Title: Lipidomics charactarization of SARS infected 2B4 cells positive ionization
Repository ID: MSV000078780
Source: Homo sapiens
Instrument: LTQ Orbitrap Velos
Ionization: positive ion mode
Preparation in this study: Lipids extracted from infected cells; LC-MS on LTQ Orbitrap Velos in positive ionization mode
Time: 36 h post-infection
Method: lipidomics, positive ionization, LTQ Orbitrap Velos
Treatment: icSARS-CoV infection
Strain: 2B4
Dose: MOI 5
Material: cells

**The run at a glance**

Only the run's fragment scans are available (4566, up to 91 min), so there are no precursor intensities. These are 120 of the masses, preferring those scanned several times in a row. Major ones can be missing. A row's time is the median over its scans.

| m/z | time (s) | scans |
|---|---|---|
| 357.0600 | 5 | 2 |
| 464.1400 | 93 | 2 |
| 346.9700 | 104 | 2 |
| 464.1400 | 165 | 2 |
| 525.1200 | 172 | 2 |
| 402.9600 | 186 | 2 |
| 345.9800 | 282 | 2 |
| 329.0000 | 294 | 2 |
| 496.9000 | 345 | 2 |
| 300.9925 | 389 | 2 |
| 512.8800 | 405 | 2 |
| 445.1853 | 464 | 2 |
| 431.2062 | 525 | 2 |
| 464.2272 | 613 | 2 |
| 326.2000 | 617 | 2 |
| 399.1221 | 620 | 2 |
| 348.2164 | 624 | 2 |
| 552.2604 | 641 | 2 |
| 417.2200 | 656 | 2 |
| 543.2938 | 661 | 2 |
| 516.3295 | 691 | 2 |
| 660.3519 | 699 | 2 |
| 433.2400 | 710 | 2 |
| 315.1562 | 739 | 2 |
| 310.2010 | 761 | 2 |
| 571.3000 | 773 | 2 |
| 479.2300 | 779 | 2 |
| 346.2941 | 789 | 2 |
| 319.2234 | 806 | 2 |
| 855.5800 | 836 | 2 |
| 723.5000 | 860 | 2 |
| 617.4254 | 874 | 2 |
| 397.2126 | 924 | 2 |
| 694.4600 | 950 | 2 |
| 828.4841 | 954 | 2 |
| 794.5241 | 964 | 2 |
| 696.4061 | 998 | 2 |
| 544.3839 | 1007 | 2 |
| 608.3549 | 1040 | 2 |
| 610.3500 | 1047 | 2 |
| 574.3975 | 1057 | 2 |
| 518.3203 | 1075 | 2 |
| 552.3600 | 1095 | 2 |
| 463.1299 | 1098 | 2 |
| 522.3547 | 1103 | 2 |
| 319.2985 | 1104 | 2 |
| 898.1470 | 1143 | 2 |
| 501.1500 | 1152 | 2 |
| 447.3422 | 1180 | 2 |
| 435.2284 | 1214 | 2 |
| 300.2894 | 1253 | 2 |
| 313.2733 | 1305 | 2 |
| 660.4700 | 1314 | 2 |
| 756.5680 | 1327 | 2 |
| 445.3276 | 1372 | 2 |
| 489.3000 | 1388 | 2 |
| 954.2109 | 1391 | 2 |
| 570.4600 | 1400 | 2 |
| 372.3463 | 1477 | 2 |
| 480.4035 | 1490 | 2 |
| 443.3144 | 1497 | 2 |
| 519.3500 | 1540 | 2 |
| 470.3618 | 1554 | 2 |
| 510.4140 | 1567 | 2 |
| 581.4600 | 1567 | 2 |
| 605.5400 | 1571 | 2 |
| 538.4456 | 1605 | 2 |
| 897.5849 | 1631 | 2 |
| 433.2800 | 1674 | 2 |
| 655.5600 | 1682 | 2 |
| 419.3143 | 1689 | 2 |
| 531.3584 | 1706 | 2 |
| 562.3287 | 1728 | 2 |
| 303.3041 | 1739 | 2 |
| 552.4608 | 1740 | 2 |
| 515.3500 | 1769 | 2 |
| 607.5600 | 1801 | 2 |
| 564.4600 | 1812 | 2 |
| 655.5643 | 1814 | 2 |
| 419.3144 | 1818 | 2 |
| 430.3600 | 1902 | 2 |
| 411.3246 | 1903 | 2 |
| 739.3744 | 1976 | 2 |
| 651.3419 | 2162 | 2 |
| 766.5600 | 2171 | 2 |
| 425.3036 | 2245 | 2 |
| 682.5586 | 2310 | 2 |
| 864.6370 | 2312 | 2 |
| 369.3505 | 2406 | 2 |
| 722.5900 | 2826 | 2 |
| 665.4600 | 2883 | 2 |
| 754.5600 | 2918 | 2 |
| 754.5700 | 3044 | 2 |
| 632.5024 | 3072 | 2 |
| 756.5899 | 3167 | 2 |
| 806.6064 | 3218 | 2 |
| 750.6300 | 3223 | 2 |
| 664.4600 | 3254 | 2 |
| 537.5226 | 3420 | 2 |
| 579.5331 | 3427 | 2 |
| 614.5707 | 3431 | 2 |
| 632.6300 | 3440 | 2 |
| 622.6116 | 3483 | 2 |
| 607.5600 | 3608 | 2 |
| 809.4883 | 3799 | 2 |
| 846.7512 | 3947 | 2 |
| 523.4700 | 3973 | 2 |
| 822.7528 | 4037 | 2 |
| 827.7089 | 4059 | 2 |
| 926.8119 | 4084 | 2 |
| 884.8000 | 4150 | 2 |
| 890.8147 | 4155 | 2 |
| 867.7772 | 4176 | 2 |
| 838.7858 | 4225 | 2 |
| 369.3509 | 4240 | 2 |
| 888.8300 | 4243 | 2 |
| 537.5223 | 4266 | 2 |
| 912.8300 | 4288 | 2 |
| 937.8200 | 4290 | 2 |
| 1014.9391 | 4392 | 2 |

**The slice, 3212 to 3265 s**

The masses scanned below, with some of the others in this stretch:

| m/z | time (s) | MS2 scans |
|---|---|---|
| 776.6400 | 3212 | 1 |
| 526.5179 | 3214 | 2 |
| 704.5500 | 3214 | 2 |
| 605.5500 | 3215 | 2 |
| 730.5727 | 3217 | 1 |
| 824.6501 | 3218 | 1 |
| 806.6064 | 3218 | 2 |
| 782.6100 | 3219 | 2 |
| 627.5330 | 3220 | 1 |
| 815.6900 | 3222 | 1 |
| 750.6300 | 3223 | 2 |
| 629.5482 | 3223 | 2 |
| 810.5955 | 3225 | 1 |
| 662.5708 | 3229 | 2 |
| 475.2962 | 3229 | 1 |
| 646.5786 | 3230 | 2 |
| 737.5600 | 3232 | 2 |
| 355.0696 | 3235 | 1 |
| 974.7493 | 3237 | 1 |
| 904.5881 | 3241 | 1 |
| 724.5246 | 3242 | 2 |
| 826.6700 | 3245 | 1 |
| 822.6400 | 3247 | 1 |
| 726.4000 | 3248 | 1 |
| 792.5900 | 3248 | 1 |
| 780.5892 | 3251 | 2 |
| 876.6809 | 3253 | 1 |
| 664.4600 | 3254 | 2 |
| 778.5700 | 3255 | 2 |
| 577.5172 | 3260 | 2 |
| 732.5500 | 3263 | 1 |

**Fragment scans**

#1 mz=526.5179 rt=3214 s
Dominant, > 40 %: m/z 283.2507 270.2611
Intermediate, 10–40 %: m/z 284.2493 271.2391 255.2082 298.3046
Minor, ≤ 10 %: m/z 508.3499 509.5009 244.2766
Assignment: Ion formula C33H68NO3+; adduct and structure open. This scan alone may not settle the call.

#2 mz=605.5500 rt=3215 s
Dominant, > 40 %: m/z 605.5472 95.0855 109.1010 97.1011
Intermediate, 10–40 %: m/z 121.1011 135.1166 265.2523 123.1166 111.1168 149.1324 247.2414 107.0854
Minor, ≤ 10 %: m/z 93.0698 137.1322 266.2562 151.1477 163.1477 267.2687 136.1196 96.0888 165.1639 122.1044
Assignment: Ion formula C39H73O4+; adduct and structure open. Class: Glycerolipids.
Peak formulas, by exact mass:
93.0698 C7H9+
95.0855 C7H11+
97.1011 C7H13+
107.0854 C8H11+
109.1010 C8H13+
111.1168 C8H15+
121.1011 C9H13+
123.1166 C9H15+
135.1166 C10H15+
137.1322 C10H17+
149.1324 C11H17+
151.1477 C11H19+
163.1477 C12H19+
165.1639 C12H21+
247.2414 C18H31+
265.2523 C18H33O+
267.2687 C18H35O+
605.5472 C39H73O4+ (precursor)

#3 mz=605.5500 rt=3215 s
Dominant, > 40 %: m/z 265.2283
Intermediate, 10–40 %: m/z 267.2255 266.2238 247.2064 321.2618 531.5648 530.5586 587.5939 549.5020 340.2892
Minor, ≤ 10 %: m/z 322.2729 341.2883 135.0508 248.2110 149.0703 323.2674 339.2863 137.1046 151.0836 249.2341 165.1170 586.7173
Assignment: Ion formula C39H73O4+; adduct and structure open. This scan alone may not settle the call.

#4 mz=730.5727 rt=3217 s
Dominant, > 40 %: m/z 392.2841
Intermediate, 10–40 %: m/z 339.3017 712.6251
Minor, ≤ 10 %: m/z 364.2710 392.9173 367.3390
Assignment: Ion formula C41H81NO7P+; adduct and structure open. Class: Glycerophospholipids.

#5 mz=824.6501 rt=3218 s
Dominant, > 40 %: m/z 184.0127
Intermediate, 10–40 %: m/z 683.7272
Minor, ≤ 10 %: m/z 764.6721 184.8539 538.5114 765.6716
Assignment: Best ion formula, uncertain: C48H91NO7P+.

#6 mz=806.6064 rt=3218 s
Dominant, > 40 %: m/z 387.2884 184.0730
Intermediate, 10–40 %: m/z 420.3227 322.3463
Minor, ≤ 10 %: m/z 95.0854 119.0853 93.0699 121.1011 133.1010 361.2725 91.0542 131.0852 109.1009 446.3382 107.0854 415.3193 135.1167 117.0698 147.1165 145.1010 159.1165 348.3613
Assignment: Ion formula C47H85NO7P+; adduct and structure open. Class: Glycerophospholipids.
Peak formulas, by exact mass:
91.0542 C7H7+
93.0699 C7H9+
95.0854 C7H11+
107.0854 C8H11+
109.1009 C8H13+
119.0853 C9H11+
121.1011 C9H13+
131.0852 C10H11+
133.1010 C10H13+
135.1167 C10H15+
184.0730 C5H15NO4P+
322.3463 C22H44N+
361.2725 C23H37O3+
387.2884 C25H39O3+
415.3193 C27H43O3+
420.3227 C22H47NO4P+
446.3382 C24H49NO4P+

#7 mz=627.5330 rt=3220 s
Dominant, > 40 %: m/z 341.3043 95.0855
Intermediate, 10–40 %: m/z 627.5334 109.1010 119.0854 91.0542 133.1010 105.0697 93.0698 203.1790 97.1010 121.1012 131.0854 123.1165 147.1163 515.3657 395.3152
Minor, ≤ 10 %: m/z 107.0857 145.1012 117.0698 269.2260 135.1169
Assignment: Ion C41H71O4+, likely [M+H-H2O]+ of C41H72O5; structure open. Class: Glycerolipids.
Peak formulas, by exact mass:
91.0542 C7H7+
93.0698 C7H9+
95.0855 C7H11+
97.1010 C7H13+
105.0697 C8H9+
107.0857 C8H11+
109.1010 C8H13+
117.0698 C9H9+
119.0854 C9H11+
121.1012 C9H13+
123.1165 C9H15+
131.0854 C10H11+
133.1010 C10H13+
135.1169 C10H15+
145.1012 C11H13+
147.1163 C11H15+
203.1790 C15H23+
269.2260 C20H29+
341.3043 C21H41O3+
395.3152 C24H43O4+
627.5334 C41H71O4+ (precursor)

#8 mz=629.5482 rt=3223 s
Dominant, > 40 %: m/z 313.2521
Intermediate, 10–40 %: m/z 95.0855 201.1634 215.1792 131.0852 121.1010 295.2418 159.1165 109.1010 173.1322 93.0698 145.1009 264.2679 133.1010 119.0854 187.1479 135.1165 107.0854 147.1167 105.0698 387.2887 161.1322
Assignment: Ion formula C41H73O4+; adduct and structure open. Class: Glycerolipids.
Peak formulas, by exact mass:
93.0698 C7H9+
95.0855 C7H11+
105.0698 C8H9+
107.0854 C8H11+
109.1010 C8H13+
119.0854 C9H11+
121.1010 C9H13+
131.0852 C10H11+
133.1010 C10H13+
135.1165 C10H15+
145.1009 C11H13+
147.1167 C11H15+
159.1165 C12H15+
161.1322 C12H17+
173.1322 C13H17+
187.1479 C14H19+
201.1634 C15H21+
215.1792 C16H23+
295.2418 C22H31+
313.2521 C22H33O+
387.2887 C25H39O3+

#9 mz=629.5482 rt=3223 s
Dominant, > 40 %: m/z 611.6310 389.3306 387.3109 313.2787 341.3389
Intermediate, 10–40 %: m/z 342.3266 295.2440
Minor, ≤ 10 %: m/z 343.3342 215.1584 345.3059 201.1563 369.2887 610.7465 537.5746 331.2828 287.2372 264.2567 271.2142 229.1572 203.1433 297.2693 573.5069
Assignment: Ion formula C41H73O4+; adduct and structure open. This scan alone may not settle the call. Some main peaks are unassigned, so the spectrum may be mixed.

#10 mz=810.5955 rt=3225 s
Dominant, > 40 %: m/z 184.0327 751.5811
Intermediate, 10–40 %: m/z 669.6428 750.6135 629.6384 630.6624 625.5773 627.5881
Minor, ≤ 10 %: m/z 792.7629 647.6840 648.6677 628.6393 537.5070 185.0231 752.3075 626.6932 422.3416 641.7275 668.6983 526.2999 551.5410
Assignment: Best ion formula, uncertain: C46H85NO8P+. This scan alone may not settle the call.

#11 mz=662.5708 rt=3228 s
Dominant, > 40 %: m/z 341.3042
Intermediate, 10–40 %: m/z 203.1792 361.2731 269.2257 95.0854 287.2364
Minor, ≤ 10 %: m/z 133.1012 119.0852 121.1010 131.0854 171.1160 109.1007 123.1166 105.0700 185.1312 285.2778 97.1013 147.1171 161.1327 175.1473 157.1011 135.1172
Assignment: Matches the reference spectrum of DG 18:0_20:4: C41H72O5, ion [M+NH4]+. Compound class: diacylglycerol.
Peak formulas, by exact mass:
95.0854 C7H11+
97.1013 C7H13+
105.0700 C8H9+
109.1007 C8H13+
119.0852 C9H11+
121.1010 C9H13+
123.1166 C9H15+
131.0854 C10H11+
133.1012 C10H13+
135.1172 C10H15+
147.1171 C11H15+
157.1011 C12H13+
161.1327 C12H17+
171.1160 C13H15+
175.1473 C13H19+
203.1792 C15H23+
269.2257 C20H29+
285.2778 C18H37O2+
287.2364 C20H31O+
341.3042 C21H41O3+
361.2731 C23H37O3+

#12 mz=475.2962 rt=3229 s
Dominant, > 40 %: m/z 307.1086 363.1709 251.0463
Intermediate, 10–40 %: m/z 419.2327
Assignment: Ion C28H44O4P+, likely [M+H]+ of C28H43O4P; structure open. Class: Organic phosphoric acids and derivatives.
Peak formulas, by exact mass:
251.0463 C12H12O4P+
307.1086 C16H20O4P+
363.1709 C20H28O4P+
419.2327 C24H36O4P+
Structure candidates for C28H43O4P [M+H]+, most likely first:
bis(2,4-ditert-butylphenyl) hydrogen phosphate, CC(C)(C)c1ccc(OP(=O)(O)Oc2ccc(C(C)(C)C)cc2C(C)(C)C)c(C(C)(C)C)c1 (0.36)
not listed (0.64)

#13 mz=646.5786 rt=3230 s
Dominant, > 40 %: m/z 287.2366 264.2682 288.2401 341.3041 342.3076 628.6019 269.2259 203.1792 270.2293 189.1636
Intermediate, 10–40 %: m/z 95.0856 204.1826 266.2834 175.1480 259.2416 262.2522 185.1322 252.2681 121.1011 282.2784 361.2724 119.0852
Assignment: Best ion formula, uncertain: C41H76NO4+.
Peak formulas, by exact mass:
95.0856 C7H11+
119.0852 C9H11+
121.1011 C9H13+
175.1480 C13H19+
185.1322 C14H17+
189.1636 C14H21+
203.1792 C15H23+
252.2681 C17H34N+
259.2416 C19H31+
262.2522 C18H32N+
264.2682 C18H34N+
266.2834 C18H36N+
269.2259 C20H29+
282.2784 C18H36NO+
287.2366 C20H31O+
341.3041 C21H41O3+
361.2724 C23H37O3+

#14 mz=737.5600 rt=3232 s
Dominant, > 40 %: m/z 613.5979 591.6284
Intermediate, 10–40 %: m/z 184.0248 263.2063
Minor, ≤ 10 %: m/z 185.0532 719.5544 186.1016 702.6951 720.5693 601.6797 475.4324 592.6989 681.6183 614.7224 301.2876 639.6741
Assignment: Best ion formula, uncertain: C42H78N2O6P+. This scan alone may not settle the call.

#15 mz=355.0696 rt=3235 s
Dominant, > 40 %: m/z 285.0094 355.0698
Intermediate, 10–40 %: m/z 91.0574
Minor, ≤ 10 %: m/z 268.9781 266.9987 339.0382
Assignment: Reads as siloxane background ion.

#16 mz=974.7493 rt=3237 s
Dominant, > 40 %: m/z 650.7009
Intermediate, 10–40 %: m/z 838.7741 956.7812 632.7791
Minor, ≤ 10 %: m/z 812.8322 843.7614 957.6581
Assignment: Best ion formula, uncertain: C54H104NO13+. This scan alone may not settle the call.

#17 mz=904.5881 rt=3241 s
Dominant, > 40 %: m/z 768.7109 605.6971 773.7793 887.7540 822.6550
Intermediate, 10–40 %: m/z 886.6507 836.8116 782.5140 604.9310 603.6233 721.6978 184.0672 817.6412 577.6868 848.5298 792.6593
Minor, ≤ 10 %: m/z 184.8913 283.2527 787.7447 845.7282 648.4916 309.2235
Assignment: Best ion formula, uncertain: C47H87NO13P+. Some main peaks are unassigned, so the spectrum may be mixed.

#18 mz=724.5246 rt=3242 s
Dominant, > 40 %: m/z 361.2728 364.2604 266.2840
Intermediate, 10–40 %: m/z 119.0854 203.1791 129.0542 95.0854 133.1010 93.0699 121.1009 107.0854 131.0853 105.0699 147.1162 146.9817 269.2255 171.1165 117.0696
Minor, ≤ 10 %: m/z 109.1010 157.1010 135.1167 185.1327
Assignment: Ion formula C41H75NO7P+; adduct and structure open. Class: Glycerophospholipids.
Peak formulas, by exact mass:
93.0699 C7H9+
95.0854 C7H11+
105.0699 C8H9+
107.0854 C8H11+
109.1010 C8H13+
117.0696 C9H9+
119.0854 C9H11+
121.1009 C9H13+
129.0542 C6H9O3+
131.0853 C10H11+
133.1010 C10H13+
135.1167 C10H15+
147.1162 C11H15+
157.1010 C12H13+
171.1165 C13H15+
185.1327 C14H17+
203.1791 C15H23+
266.2840 C18H36N+
269.2255 C20H29+
361.2728 C23H37O3+
364.2604 C18H39NO4P+

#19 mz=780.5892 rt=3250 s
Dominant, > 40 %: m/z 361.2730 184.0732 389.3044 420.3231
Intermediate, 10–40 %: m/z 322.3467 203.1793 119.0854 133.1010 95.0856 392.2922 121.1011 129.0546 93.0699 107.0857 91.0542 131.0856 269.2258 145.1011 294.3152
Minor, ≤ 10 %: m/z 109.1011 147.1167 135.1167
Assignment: Ion formula C45H83NO7P+; adduct and structure open. Class: Glycerophospholipids.
Peak formulas, by exact mass:
91.0542 C7H7+
93.0699 C7H9+
95.0856 C7H11+
107.0857 C8H11+
109.1011 C8H13+
119.0854 C9H11+
121.1011 C9H13+
129.0546 C6H9O3+
131.0856 C10H11+
133.1010 C10H13+
135.1167 C10H15+
145.1011 C11H13+
147.1167 C11H15+
184.0732 C5H15NO4P+
203.1793 C15H23+
269.2258 C20H29+
294.3152 C20H40N+
322.3467 C22H44N+
361.2730 C23H37O3+
389.3044 C25H41O3+
420.3231 C22H47NO4P+

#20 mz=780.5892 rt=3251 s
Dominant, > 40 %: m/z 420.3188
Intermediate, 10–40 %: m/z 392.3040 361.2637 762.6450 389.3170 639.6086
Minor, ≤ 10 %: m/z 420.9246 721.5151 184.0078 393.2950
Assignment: Best ion formula, uncertain: C45H83NO7P+.

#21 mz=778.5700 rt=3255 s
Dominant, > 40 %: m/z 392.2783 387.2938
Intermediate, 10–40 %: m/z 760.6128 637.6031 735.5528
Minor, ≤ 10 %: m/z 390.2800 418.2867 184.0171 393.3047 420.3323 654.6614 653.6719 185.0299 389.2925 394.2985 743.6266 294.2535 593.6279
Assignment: Best ion formula, uncertain: C45H81NO7P+.
Peak formulas, by exact mass:
387.2938 C28H37N+•
390.2800 C27H36NO+
392.2783 C23H38NO4+
735.5528 C43H78NO6P+•

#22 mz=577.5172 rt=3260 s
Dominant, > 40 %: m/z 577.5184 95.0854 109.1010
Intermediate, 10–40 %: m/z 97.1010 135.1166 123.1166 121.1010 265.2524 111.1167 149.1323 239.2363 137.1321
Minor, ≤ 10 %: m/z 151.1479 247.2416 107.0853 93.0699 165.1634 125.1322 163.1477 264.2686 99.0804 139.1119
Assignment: Ion formula C37H69O4+; adduct and structure open. Class: Glycerolipids.
Peak formulas, by exact mass:
93.0699 C7H9+
95.0854 C7H11+
97.1010 C7H13+
107.0853 C8H11+
109.1010 C8H13+
111.1167 C8H15+
121.1010 C9H13+
123.1166 C9H15+
125.1322 C9H17+
135.1166 C10H15+
137.1321 C10H17+
149.1323 C11H17+
151.1479 C11H19+
163.1477 C12H19+
165.1634 C12H21+
239.2363 C16H31O+
247.2416 C18H31+
265.2524 C18H33O+
577.5184 C37H69O4+ (precursor)

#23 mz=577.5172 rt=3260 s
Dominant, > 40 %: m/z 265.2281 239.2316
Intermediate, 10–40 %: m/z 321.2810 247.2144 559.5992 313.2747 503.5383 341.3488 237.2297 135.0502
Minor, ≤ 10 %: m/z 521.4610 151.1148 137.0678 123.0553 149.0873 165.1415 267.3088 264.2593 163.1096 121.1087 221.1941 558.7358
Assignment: Best ion formula, uncertain: C37H69O4+. This scan alone may not settle the call. Some main peaks are unassigned, so the spectrum may be mixed.

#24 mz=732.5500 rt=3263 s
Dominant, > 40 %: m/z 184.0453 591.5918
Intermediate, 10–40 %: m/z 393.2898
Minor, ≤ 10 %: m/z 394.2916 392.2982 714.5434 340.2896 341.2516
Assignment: Best ion formula, uncertain: C40H79NO8P+. This scan alone may not settle the call.

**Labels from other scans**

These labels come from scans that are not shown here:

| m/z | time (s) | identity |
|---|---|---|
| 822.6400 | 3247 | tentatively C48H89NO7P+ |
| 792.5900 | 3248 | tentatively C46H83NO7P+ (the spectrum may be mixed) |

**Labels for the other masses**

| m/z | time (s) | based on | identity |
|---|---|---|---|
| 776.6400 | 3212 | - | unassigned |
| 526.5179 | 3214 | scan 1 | probably C33H68NO3+ |
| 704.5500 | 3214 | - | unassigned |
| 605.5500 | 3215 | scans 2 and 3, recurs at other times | C39H73O4+ (perhaps background, or a peak's tail) |
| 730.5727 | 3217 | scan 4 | C41H81NO7P+ |
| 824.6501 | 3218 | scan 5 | tentatively C48H91NO7P+ |
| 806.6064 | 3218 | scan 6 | C47H85NO7P+ |
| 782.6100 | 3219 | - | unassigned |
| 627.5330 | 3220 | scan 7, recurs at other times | probably C41H72O5 [M+H-H2O]+ (perhaps background, or a peak's tail) |
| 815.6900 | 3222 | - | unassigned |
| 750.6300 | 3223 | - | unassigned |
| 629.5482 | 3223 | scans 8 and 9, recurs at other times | C41H73O4+ (perhaps background, or a peak's tail) |
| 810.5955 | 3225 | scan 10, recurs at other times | tentatively C46H85NO8P+ (perhaps background, or a peak's tail) |
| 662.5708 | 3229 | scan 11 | putatively DG 18:0_20:4, C41H72O5 [M+NH4]+ |
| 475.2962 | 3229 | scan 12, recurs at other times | probably C28H43O4P [M+H]+ (perhaps background, or a peak's tail) |
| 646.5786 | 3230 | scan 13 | tentatively C41H76NO4+ |
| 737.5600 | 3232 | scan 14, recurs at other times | tentatively C42H78N2O6P+ (perhaps background, or a peak's tail) |
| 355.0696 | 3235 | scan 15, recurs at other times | probably a siloxane background ion (perhaps background, or a peak's tail) |
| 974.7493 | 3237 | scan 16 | tentatively C54H104NO13+ |
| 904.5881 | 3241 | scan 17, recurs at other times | tentatively C47H87NO13P+ (the spectrum may be mixed) (perhaps background, or a peak's tail) |
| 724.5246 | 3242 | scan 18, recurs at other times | C41H75NO7P+ (perhaps background, or a peak's tail) |
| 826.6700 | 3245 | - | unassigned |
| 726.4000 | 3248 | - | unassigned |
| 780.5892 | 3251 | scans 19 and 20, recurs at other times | C45H83NO7P+ (perhaps background, or a peak's tail) |
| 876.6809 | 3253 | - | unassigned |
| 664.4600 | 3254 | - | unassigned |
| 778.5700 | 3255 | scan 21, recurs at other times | tentatively C45H81NO7P+ (perhaps background, or a peak's tail) |
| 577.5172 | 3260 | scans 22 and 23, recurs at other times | C37H69O4+ (perhaps background, or a peak's tail) |
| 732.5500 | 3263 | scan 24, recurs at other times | tentatively C40H79NO8P+ (perhaps background, or a peak's tail) |